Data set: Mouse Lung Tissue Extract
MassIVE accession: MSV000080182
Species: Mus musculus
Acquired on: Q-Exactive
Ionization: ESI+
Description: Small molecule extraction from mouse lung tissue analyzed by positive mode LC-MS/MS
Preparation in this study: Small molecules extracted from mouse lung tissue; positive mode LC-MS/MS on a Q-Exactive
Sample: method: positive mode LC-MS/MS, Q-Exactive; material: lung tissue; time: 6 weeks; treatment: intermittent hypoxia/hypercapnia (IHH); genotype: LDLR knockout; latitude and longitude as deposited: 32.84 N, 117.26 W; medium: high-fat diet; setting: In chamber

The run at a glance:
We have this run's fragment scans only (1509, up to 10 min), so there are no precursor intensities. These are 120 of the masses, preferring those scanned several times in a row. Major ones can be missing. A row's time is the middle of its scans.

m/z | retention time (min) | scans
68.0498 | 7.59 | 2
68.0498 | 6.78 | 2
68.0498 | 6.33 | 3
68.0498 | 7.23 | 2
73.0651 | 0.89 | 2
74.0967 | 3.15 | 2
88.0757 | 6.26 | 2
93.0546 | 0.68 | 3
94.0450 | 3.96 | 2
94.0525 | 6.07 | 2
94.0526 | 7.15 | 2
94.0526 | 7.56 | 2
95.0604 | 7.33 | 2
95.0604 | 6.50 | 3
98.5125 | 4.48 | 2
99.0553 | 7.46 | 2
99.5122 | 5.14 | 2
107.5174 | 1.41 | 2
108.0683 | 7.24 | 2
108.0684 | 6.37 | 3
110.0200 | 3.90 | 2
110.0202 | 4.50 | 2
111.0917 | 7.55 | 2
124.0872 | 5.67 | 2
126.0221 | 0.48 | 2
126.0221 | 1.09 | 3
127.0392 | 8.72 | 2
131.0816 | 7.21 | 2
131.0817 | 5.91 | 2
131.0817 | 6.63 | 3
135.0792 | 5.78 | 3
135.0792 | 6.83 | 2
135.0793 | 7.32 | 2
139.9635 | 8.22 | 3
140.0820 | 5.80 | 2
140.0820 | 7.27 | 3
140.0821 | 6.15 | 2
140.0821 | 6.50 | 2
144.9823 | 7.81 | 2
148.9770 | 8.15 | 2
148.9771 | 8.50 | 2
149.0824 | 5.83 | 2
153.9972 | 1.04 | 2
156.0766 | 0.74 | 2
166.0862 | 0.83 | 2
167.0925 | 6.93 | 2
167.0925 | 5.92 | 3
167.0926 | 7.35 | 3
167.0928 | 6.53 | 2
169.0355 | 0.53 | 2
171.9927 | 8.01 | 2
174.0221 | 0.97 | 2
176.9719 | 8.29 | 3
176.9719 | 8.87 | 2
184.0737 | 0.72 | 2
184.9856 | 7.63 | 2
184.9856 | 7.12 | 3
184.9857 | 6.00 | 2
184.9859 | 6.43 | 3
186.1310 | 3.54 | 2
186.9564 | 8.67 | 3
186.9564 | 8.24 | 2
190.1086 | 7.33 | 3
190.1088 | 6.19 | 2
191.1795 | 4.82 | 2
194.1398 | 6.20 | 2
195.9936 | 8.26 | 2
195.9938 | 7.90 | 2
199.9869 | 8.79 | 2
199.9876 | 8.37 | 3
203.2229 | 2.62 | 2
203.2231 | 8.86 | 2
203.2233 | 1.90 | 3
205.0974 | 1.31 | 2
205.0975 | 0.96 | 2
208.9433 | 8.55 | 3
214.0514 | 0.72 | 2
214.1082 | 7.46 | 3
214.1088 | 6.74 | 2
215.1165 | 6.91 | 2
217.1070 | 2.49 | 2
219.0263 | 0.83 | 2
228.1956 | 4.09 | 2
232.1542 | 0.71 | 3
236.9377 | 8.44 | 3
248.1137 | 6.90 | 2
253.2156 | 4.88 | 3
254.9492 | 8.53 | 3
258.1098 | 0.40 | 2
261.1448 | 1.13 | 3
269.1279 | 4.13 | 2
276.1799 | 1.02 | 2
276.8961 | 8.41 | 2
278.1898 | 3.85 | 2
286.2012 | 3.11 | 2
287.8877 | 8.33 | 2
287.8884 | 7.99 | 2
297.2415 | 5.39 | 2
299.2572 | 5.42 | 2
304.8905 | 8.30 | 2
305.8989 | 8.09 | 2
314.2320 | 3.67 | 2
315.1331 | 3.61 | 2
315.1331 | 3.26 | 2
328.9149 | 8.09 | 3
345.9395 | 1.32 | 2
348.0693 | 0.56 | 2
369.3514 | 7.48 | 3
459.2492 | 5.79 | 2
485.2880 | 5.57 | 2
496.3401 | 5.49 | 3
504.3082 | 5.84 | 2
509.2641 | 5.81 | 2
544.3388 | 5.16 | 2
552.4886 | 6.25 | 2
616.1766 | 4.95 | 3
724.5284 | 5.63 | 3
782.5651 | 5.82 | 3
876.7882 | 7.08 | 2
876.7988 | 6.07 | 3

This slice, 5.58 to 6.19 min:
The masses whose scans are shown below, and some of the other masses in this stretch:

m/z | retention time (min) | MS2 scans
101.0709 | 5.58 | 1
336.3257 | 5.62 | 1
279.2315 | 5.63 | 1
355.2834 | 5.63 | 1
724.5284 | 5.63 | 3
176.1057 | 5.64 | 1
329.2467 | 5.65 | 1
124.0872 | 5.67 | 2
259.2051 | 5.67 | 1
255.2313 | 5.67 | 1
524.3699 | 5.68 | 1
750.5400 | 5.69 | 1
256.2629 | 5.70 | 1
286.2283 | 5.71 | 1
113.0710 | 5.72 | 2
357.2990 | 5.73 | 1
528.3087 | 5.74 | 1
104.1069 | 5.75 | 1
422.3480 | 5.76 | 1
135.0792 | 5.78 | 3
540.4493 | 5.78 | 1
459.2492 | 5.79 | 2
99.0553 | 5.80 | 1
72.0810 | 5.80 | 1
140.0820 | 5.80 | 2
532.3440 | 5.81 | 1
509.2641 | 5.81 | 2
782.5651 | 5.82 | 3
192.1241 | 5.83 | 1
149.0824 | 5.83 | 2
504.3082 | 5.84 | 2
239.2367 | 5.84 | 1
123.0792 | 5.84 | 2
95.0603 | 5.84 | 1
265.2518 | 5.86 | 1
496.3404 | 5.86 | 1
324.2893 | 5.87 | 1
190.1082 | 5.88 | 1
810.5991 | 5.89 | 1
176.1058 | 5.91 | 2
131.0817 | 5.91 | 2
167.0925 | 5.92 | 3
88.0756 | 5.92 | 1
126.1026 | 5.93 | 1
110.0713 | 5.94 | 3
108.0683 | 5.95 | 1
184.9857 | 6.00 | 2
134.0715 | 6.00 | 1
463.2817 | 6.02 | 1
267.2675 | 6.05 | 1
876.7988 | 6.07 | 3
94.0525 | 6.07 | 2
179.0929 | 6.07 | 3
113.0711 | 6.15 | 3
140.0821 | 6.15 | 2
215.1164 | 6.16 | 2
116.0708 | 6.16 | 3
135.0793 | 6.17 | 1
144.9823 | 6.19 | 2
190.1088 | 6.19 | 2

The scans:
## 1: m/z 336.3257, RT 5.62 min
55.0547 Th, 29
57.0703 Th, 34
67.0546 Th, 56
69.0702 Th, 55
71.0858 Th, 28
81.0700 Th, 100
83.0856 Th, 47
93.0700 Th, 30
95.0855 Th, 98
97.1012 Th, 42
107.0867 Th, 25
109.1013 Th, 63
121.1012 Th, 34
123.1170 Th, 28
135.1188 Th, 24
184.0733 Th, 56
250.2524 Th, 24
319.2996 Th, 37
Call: Formula only (level 4): C22H41NO, [M+H]+.
Assigned peaks: 319.2996: C22H39O+ (NH3 lost); 250.2524: C17H32N+ (C5H10O lost); 123.1170: C9H15+; 121.1012: C9H13+; 109.1013: C8H13+; 107.0867: C8H11+; 97.1012: C7H13+; 95.0855: C7H11+; 93.0700: C7H9+; 83.0856: C6H11+; 81.0700: C6H9+; 71.0858: C5H11+; 69.0702: C5H9+; 67.0546: C5H7+; 57.0703: C4H9+; 55.0547: C4H7+

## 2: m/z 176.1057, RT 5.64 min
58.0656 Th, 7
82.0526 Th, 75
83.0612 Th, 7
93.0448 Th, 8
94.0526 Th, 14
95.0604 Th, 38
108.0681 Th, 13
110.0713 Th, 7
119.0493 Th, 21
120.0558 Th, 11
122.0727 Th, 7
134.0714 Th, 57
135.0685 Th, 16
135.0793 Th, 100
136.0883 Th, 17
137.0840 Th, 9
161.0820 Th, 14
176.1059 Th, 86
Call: Best ion formula, uncertain: C11H14NO+. Another ion of the same compound would help confirm this.

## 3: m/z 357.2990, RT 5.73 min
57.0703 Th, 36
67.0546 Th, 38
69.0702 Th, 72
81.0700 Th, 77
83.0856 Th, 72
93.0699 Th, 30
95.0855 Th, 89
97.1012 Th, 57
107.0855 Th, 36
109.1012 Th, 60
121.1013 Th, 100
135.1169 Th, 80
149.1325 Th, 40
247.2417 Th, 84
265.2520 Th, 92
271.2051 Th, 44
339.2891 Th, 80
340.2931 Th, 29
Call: [M+H]+ of MG 18:1, C21H40O4. Estimated probability 0.95.
Assigned peaks: 339.2891: C21H39O3+ (H2O lost); 265.2520: C18H33O+ (C3H8O3 lost); 247.2417: C18H31+; 149.1325: C11H17+; 135.1169: C10H15+; 121.1013: C9H13+; 109.1012: C8H13+; 107.0855: C8H11+; 97.1012: C7H13+; 95.0855: C7H11+; 93.0699: C7H9+; 83.0856: C6H11+; 81.0700: C6H9+; 69.0702: C5H9+; 67.0546: C5H7+; 57.0703: C4H9+

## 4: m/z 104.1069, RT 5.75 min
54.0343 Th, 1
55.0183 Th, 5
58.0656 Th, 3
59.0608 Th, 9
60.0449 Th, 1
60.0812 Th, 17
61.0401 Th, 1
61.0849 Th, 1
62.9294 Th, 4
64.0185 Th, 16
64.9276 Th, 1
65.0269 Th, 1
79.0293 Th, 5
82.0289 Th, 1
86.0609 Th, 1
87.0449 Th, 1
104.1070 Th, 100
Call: The ion is C5H14NO+. May be an in-source fragment.

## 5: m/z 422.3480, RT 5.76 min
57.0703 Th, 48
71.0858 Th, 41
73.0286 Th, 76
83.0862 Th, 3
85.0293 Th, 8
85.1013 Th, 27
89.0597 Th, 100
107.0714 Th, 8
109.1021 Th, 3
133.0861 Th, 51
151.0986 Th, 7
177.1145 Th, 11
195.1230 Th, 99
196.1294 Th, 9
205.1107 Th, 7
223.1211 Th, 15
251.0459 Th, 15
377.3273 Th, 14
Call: C22H48NO6+; most likely C22H44O6 as [M+NH4]+. No structure assigned. Estimated probability 0.93. Class: Carboxylic acids and derivatives.
Assigned peaks: 377.3273: C21H45O5+ (CH3NO lost); 195.1230: C8H19O5+; 107.0714: C4H11O3+; 85.1013: C6H13+; 85.0293: C4H5O2+; 73.0286: C3H5O2+; 71.0858: C5H11+; 57.0703: C4H9+
Possible structures for C22H44O6 [M+NH4]+ (probability): CCCCCCCCCCCCCOCCOCCOCCOCCOC=O (in silico) (20%); something else (80%)

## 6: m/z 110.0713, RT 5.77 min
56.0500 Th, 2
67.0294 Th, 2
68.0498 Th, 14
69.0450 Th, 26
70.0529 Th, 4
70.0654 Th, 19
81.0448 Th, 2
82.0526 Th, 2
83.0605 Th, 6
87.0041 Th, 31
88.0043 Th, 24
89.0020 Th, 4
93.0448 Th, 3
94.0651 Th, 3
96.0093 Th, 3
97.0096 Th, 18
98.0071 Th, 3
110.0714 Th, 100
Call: The ion is C5H8N3+. This scan alone may not settle the call.

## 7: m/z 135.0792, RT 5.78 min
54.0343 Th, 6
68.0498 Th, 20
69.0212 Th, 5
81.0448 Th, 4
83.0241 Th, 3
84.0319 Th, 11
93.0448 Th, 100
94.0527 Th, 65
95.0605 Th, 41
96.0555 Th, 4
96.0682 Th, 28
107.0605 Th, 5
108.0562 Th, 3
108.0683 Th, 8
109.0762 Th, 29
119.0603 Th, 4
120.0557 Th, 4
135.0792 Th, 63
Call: By mass alone: 95.0605 C5H7N2+, 93.0448 C5H5N2+, 68.0498 C4H6N+. Formula: undetermined. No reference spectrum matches.

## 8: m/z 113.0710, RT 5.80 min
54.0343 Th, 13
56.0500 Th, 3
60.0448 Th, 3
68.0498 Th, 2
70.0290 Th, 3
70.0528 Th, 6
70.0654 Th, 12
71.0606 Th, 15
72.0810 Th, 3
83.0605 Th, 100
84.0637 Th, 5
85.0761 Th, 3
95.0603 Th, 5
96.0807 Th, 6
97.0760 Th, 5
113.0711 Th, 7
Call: C5H9N2O+; most likely C5H8N2O as [M+H]+. No structure assigned. Estimated probability 0.78.
Assigned peaks: 113.0711: C5H9N2O+ precursor; 95.0603: C5H7N2+ (H2O lost); 83.0605: C4H7N2+ (CH2O lost); 71.0606: C3H7N2+ (C2H2O lost); 70.0654: C4H8N+ (HNCO lost); 54.0343: C3H4N+ (C2H5NO lost)

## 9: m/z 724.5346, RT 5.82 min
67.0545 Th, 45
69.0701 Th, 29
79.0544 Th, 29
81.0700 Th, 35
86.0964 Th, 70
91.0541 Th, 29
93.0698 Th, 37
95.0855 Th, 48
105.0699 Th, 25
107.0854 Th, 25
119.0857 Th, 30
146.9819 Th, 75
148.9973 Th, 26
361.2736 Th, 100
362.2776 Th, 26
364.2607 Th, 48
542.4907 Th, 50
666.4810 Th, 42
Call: By mass alone: 119.0857 C9H11+, 107.0854 C8H11+, 105.0699 C8H9+, 95.0855 C7H11+, 93.0698 C7H9+, 91.0541 C7H7+, 86.0964 C5H12N+, 81.0700 C6H9+, 79.0544 C6H7+, 69.0701 C5H9+, 67.0545 C5H7+. Often a marker: 91.0541 (benzyl or tropylium); isomers are possible. Formula: undetermined. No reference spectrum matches.

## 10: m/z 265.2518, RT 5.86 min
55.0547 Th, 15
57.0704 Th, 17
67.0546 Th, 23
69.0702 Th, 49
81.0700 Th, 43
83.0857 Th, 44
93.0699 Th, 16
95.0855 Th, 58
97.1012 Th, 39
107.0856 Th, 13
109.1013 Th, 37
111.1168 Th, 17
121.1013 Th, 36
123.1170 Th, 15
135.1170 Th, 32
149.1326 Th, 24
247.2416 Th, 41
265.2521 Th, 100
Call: The ion is C18H33O+. Estimated probability 1.00. Class: Fatty Acyls.
Assigned peaks: 265.2521: C18H33O+ precursor; 247.2416: C18H31+ (H2O lost); 149.1326: C11H17+; 135.1170: C10H15+; 123.1170: C9H15+; 121.1013: C9H13+; 111.1168: C8H15+; 109.1013: C8H13+; 107.0856: C8H11+; 97.1012: C7H13+; 95.0855: C7H11+; 93.0699: C7H9+; 83.0857: C6H11+; 81.0700: C6H9+; 69.0702: C5H9+; 67.0546: C5H7+; 57.0704: C4H9+; 55.0547: C4H7+

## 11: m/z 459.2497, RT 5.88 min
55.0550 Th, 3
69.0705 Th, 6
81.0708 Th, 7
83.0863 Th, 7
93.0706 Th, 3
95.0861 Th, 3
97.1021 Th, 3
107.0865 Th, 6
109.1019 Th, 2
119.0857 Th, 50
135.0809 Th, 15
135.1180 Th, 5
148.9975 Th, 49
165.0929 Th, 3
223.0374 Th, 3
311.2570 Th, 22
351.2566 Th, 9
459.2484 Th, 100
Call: C21H41NaO7P+; most likely C21H41O7P as [M+Na]+. No structure assigned. This scan alone may not settle the call. Estimated probability 0.85.
Assigned peaks: 459.2484: C21H41NaO7P+ precursor; 148.9975: C2H7NaO4P+; 135.1180: C10H15+; 135.0809: C9H11O+; 119.0857: C9H11+; 109.1019: C8H13+; 107.0865: C8H11+; 97.1021: C7H13+; 95.0861: C7H11+; 93.0706: C7H9+; 83.0863: C6H11+; 81.0708: C6H9+; 69.0705: C5H9+; 55.0550: C4H7+
Possible structures for C21H41O7P [M+Na]+ (probability): CCCCCCC=CCCCCCCCC(=O)OCC(O)COP(=O)(O)OCC (in silico) (15%); something else (85%)

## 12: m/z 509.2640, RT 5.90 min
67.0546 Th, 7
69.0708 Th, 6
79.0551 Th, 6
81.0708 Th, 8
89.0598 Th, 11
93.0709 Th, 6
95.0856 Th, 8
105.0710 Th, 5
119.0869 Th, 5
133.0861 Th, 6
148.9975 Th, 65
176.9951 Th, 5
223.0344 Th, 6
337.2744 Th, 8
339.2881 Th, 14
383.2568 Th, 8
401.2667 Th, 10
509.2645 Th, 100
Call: C25H43NaO7P+; most likely C25H43O7P as [M+Na]+. No structure assigned. Estimated probability 0.88.
Assigned peaks: 509.2645: C25H43NaO7P+ precursor; 337.2744: C21H37O3+; 223.0344: C5H13NaO6P+; 148.9975: C2H7NaO4P+; 105.0710: C8H9+; 95.0856: C7H11+; 93.0709: C7H9+; 81.0708: C6H9+; 79.0551: C6H7+; 69.0708: C5H9+; 67.0546: C5H7+
Possible structures for C25H43O7P [M+Na]+ (probability): CCCCCC=CCC=CCC=CCC=CCCCC(=O)OCC(O)COP(=O)(O)OCC (in silico) (16%); something else (84%)

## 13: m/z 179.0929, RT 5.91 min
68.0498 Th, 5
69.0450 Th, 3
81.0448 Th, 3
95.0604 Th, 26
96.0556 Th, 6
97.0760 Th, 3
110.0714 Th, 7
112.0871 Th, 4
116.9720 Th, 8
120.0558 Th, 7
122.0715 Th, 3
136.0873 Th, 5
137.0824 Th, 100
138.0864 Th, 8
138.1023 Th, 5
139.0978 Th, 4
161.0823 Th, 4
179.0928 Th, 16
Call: C8H11N4O+; most likely C8H10N4O as [M+H]+. No structure assigned. Estimated probability 0.85.
Assigned peaks: 179.0928: C8H11N4O+ precursor; 137.0824: C6H9N4+ (C2H2O lost); 136.0873: C7H10N3+ (HNCO lost); 120.0558: C6H6N3+ (C2H5NO lost); 112.0871: C5H10N3+ (C3HNO lost); 110.0714: C5H8N3+ (C3H3NO lost); 96.0556: C4H6N3+ (C4H5NO lost); 95.0604: C5H7N2+ (C3H4N2O lost); 68.0498: C4H6N+

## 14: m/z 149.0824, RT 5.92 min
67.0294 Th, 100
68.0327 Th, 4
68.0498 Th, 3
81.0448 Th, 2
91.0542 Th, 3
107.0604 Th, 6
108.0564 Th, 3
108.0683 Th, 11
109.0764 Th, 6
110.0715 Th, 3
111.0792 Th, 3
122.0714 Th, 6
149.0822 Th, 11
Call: C7H9N4+; most likely C7H8N4 as [M+H]+. No structure assigned. Estimated probability 0.80.
Assigned peaks: 149.0822: C7H9N4+ precursor; 122.0714: C6H8N3+ (HCN lost); 109.0764: C6H9N2+ (CN2 lost); 108.0683: C6H8N2+•; 107.0604: C6H7N2+ (CH2N2 lost); 67.0294: C3H3N2+ (C4H6N2 lost)
Possible structures for C7H8N4 [M+H]+ (probability): (2,6-dimethylpyrimidin-4-yl)cyanamide, Cc1cc(NC#N)nc(C)n1 (22%); (4,6-Dimethylpyrimidin-2-yl)cyanamide, Cc1cc(C)nc(NC#N)n1 (14%); 5,7-dimethyl-[1,2,4]triazolo[1,5-a]pyrimidine, Cc1cc(C)n2ncnc2n1 (10%); something else (54%)

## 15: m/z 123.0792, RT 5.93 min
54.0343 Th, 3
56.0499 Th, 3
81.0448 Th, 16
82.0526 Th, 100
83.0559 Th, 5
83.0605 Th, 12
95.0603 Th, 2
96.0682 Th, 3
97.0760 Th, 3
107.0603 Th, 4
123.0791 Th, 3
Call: By mass alone: 83.0605 C4H7N2+, 81.0448 C4H5N2+. Formula: undetermined. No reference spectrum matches.

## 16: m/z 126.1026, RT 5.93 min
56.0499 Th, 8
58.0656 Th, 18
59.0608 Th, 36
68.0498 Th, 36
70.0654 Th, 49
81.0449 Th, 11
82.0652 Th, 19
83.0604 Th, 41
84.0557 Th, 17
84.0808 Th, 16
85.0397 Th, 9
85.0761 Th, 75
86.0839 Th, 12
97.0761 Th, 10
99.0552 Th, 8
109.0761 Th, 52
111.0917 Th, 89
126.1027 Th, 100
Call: The ion is C6H12N3+. Estimated probability 1.00.
Assigned peaks: 126.1027: C6H12N3+ precursor; 109.0761: C6H9N2+ (NH3 lost); 97.0761: C5H9N2+ (CH3N lost); 85.0761: C4H9N2+ (C2H3N lost); 84.0808: C5H10N+ (CH2N2 lost); 84.0557: C3H6N3+ (C3H6 lost); 83.0604: C4H7N2+ (C2H5N lost); 82.0652: C5H8N+ (CH4N2 lost); 81.0449: C4H5N2+ (C2H7N lost); 70.0654: C4H8N+ (C2H4N2 lost); 68.0498: C4H6N+ (C2H6N2 lost); 59.0608: C2H7N2+ (C4H5N lost); 58.0656: C3H8N+ (C3H4N2 lost); 56.0499: C3H6N+ (C3H6N2 lost)

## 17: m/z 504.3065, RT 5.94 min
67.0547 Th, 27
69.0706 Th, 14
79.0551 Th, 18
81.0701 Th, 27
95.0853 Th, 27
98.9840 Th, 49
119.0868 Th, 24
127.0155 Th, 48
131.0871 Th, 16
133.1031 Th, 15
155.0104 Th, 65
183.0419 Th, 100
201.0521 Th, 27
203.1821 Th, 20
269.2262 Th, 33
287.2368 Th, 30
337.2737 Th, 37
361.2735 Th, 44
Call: Comes out with scan 12, and together they fit one molecule, C25H43O7P, as [M+Na]+ there and [M+NH4]+ here. So this ion is probably C25H47NO7P+.
Assigned peaks: 361.2735: C23H37O3+; 337.2737: C21H37O3+; 287.2368: C20H31O+; 269.2262: C20H29+; 201.0521: C5H14O6P+; 183.0419: C5H12O5P+; 155.0104: C3H8O5P+; 127.0155: C2H8O4P+; 98.9840: H4O4P+; 95.0853: C7H11+; 81.0701: C6H9+; 79.0551: C6H7+; 69.0706: C5H9+; 67.0547: C5H7+

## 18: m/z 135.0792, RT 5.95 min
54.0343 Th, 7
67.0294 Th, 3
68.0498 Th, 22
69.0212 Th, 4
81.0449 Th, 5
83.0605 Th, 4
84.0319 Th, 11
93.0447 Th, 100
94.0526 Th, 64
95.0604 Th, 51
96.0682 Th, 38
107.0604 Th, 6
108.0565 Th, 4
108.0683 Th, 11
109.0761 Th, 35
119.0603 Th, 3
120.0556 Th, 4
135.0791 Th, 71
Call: Losses from the precursor: HCN to 108.0683. By mass alone: 107.0604 C6H7N2+, 95.0604 C5H7N2+, 93.0447 C5H5N2+, 68.0498 C4H6N+. Formula: undetermined. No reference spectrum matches.

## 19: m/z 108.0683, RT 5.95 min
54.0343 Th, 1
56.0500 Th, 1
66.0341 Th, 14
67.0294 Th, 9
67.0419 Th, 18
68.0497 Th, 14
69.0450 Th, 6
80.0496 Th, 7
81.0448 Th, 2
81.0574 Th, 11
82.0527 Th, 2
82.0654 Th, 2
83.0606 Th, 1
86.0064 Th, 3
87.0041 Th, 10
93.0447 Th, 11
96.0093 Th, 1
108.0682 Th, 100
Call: Losses from the precursor: HCN to 81.0574. By mass alone: 93.0447 C5H5N2+, 81.0448 C4H5N2+, 80.0496 C5H6N+, 69.0450 C3H5N2+, 68.0497 C4H6N+, 67.0294 C3H3N2+, 66.0341 C4H4N+. Formula: undetermined. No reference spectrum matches.

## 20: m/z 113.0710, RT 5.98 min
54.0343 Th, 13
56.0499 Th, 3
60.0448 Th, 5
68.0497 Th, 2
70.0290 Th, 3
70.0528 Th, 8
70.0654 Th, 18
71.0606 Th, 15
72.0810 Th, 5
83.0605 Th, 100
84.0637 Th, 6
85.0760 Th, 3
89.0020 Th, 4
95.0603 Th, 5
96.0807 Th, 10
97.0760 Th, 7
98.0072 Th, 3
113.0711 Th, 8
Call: C5H9N2O+; most likely C5H8N2O as [M+H]+. No structure assigned. Estimated probability 0.78.
Assigned peaks: 113.0711: C5H9N2O+ precursor; 95.0603: C5H7N2+ (H2O lost); 83.0605: C4H7N2+ (CH2O lost); 71.0606: C3H7N2+ (C2H2O lost); 70.0654: C4H8N+ (HNCO lost); 60.0448: C2H6NO+ (C3H3N lost); 54.0343: C3H4N+ (C2H5NO lost)

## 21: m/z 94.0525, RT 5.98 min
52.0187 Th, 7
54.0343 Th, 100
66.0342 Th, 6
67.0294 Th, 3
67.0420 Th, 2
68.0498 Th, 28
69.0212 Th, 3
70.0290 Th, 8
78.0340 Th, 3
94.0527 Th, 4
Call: By mass alone: 66.0342 C4H4N+, 54.0343 C3H4N+, 52.0187 C3H2N+. Formula: undetermined. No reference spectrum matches.

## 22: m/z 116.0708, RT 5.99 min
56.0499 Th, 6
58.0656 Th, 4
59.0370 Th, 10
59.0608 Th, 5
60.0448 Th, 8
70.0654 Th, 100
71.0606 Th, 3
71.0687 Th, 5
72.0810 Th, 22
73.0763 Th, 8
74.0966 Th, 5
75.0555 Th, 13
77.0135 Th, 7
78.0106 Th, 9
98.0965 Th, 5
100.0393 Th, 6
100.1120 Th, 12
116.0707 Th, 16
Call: [M+H]+ of C5H9NO2, probably Proline, O=C(O)C1CCCN1. Estimated probability 0.71. Class: Carboxylic acids and derivatives.
Assigned peaks: 116.0707: C5H10NO2+ precursor; 100.0393: C4H6NO2+ (CH4 lost); 72.0810: C4H10N+ (CO2 lost); 70.0654: C4H8N+ pyrrolinium (proline/pyrrolidine immonium); 60.0448: C2H6NO+ (C3H4O lost); 58.0656: C3H8N+ (C2H2O2 lost); 56.0499: C3H6N+ (C2H4O2 lost)
Possible structures for C5H9NO2 [M+H]+ (probability): Proline, O=C(O)C1CCCN1 (71%); 2-(prop-1-enylamino)acetic acid, CC=CNCC(=O)O (5%); something else (24%)

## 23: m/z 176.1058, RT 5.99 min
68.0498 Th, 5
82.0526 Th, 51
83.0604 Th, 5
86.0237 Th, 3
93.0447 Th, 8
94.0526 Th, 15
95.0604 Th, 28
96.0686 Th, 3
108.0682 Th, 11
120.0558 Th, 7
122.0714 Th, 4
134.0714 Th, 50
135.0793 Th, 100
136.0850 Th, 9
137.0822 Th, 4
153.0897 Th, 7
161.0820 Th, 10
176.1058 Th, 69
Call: Best ion formula, uncertain: C11H14NO+. This spectrum alone may not be enough to confirm it.

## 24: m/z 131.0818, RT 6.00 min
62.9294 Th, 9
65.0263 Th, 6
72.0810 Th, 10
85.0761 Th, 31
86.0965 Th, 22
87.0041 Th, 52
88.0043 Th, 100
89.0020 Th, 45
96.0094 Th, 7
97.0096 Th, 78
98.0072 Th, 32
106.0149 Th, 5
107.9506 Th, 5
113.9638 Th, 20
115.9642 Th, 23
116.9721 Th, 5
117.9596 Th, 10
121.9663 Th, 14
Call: Best ion formula, uncertain: C5H11N2O2+. Much of the strong signal is not assigned to this ion.

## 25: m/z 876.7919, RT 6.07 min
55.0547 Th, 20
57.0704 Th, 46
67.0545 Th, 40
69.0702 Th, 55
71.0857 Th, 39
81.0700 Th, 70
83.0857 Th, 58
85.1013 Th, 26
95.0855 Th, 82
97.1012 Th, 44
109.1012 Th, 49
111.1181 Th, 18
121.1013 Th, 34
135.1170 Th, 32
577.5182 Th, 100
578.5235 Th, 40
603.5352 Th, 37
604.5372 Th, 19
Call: By mass alone: 135.1170 C10H15+, 121.1013 C9H13+, 111.1181 C8H15+, 109.1012 C8H13+, 97.1012 C7H13+, 95.0855 C7H11+, 85.1013 C6H13+, 83.0857 C6H11+, 81.0700 C6H9+, 71.0857 C5H11+, 69.0702 C5H9+, 67.0545 C5H7+, 57.0704 C4H9+, 55.0547 C4H7+. Formula: undetermined. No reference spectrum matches.

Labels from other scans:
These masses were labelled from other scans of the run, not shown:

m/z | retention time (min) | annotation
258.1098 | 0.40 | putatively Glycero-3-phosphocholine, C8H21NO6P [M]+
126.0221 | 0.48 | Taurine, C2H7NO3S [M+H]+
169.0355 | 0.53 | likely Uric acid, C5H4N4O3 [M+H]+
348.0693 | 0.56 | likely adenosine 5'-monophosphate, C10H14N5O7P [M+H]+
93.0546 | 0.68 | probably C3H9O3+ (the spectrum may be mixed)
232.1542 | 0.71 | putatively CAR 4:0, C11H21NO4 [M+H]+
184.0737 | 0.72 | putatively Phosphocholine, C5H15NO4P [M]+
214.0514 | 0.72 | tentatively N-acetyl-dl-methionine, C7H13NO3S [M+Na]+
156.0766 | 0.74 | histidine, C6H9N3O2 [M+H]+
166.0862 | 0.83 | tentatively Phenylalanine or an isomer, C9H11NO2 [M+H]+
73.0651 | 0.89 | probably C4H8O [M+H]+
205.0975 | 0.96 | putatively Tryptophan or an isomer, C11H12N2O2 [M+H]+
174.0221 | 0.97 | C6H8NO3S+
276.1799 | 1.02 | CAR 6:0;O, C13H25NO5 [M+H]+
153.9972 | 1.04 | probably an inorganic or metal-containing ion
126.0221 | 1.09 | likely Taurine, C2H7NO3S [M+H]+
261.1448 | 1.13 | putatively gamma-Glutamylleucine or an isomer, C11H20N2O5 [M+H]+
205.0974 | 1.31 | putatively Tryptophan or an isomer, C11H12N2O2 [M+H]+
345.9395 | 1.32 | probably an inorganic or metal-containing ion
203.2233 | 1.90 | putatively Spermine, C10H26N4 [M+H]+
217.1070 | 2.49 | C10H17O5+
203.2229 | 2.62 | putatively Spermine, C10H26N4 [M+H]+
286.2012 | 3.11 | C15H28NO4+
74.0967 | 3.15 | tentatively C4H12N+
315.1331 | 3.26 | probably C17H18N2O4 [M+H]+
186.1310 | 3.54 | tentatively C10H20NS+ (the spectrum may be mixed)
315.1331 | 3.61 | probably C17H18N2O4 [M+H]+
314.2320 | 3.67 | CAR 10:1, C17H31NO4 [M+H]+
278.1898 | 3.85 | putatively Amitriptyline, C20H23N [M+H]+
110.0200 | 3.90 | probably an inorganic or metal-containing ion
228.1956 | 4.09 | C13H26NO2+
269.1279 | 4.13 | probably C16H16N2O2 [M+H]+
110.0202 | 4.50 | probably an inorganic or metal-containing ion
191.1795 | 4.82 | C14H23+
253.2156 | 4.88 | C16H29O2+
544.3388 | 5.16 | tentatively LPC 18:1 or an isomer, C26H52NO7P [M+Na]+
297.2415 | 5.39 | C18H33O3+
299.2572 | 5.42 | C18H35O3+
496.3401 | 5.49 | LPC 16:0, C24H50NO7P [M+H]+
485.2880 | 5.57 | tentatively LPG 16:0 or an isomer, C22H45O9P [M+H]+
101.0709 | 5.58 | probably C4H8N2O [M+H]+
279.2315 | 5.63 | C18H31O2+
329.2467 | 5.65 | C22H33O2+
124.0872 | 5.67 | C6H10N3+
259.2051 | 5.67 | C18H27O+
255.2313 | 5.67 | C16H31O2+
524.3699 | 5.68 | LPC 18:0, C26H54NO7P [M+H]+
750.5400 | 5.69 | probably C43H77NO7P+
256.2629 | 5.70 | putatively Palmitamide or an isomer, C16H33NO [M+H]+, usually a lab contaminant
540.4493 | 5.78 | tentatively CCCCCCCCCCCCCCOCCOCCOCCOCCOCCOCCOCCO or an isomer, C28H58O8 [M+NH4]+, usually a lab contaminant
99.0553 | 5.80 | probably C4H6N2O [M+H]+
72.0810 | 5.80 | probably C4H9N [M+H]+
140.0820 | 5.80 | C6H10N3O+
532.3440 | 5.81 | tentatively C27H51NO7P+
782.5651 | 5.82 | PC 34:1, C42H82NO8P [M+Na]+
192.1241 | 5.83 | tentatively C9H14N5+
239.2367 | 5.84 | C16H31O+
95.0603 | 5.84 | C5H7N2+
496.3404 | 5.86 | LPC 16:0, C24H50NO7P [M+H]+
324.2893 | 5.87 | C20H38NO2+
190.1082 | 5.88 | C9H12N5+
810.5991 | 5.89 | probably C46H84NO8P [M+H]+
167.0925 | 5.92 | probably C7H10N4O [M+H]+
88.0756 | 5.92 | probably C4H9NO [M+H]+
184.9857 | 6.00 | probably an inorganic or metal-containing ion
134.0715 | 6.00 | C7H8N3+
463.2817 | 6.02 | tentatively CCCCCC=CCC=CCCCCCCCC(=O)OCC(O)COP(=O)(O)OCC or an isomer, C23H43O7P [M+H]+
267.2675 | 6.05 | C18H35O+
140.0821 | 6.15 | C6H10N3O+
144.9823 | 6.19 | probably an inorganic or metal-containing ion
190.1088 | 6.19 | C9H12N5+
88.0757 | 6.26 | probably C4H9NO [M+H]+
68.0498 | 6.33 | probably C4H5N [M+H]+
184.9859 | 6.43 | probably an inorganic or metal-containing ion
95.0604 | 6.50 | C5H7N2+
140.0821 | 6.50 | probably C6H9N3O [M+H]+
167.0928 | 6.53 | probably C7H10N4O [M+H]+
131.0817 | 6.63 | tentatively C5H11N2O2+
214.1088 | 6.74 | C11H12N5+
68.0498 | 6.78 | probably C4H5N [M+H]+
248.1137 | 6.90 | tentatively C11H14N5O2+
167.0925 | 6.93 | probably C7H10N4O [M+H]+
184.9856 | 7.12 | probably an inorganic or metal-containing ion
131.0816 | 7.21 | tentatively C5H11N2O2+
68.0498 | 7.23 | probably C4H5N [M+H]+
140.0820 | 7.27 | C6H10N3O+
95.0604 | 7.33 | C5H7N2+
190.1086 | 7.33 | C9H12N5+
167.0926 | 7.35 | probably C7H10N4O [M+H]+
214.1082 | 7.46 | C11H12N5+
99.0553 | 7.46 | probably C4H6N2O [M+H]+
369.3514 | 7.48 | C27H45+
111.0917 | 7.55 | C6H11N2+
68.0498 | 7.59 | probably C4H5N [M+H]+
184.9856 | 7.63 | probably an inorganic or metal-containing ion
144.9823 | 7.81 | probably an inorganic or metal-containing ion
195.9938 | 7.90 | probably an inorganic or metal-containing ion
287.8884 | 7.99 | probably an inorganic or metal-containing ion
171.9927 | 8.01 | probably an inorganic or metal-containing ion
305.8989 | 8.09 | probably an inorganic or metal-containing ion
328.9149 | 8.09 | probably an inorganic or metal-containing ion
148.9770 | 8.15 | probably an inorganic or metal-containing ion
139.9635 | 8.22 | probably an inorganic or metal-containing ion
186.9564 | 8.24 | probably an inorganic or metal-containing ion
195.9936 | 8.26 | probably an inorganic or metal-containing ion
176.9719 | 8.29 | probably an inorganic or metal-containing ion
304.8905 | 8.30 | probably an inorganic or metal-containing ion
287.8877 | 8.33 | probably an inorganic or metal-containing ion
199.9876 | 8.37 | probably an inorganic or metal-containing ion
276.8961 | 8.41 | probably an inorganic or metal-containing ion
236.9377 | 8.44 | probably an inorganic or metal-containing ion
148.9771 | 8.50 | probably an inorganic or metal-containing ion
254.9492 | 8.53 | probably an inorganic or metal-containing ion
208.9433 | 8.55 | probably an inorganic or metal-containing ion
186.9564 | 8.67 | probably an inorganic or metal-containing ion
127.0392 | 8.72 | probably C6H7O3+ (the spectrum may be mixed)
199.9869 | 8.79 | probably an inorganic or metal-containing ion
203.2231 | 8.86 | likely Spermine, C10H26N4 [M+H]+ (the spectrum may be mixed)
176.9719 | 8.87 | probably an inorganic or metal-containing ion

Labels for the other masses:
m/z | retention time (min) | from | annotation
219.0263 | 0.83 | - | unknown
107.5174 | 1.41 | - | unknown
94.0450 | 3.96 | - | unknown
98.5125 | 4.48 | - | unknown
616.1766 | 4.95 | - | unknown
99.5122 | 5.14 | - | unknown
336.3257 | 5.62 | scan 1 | probably C22H41NO [M+H]+
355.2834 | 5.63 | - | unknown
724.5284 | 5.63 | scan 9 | unknown
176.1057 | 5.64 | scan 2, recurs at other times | tentatively C11H14NO+ (perhaps background, or a peak's tail)
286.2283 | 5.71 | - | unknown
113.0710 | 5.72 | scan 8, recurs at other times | probably C5H8N2O [M+H]+ (perhaps background, or a peak's tail)
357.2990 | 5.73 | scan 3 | MG 18:1, C21H40O4 [M+H]+
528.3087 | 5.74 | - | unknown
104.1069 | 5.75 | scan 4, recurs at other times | probably C5H14NO+ (perhaps background, or a peak's tail)
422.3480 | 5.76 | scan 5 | probably C22H44O6 [M+NH4]+
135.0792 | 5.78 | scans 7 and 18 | unknown
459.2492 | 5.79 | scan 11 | probably C21H41O7P [M+Na]+
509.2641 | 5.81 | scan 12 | probably C25H43O7P [M+Na]+
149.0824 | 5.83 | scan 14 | probably C7H8N4 [M+H]+
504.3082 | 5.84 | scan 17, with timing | probably [M+NH4]+ of the molecule that gives 509.2641 (C25H43O7P)
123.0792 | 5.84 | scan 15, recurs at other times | unknown (perhaps background, or a peak's tail)
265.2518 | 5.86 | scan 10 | C18H33O+
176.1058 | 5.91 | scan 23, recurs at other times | tentatively C11H14NO+ (perhaps background, or a peak's tail)
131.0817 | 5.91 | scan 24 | tentatively C5H11N2O2+ (the spectrum may be mixed)
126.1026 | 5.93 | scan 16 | C6H12N3+
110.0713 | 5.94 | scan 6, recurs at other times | probably C5H8N3+ (perhaps background, or a peak's tail)
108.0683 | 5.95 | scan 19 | unknown
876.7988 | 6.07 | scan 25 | unknown
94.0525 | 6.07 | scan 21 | unknown
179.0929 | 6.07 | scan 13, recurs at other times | probably C8H10N4O [M+H]+ (perhaps background, or a peak's tail)
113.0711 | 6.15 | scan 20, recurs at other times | probably C5H8N2O [M+H]+ (perhaps background, or a peak's tail)
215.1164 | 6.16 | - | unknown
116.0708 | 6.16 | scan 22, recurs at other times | likely Proline, C5H9NO2 [M+H]+ (perhaps background, or a peak's tail)
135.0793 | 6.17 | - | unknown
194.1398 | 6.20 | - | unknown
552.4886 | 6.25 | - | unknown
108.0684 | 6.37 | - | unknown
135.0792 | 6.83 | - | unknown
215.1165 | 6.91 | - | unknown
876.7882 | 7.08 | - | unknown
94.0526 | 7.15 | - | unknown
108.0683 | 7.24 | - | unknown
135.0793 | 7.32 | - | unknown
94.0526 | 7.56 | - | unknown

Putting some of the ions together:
- At 5.81 min, 2 masses probably come from one molecule, C25H43O7P: 509.2641 [M+Na]+ and 504.3082 [M+NH4]+.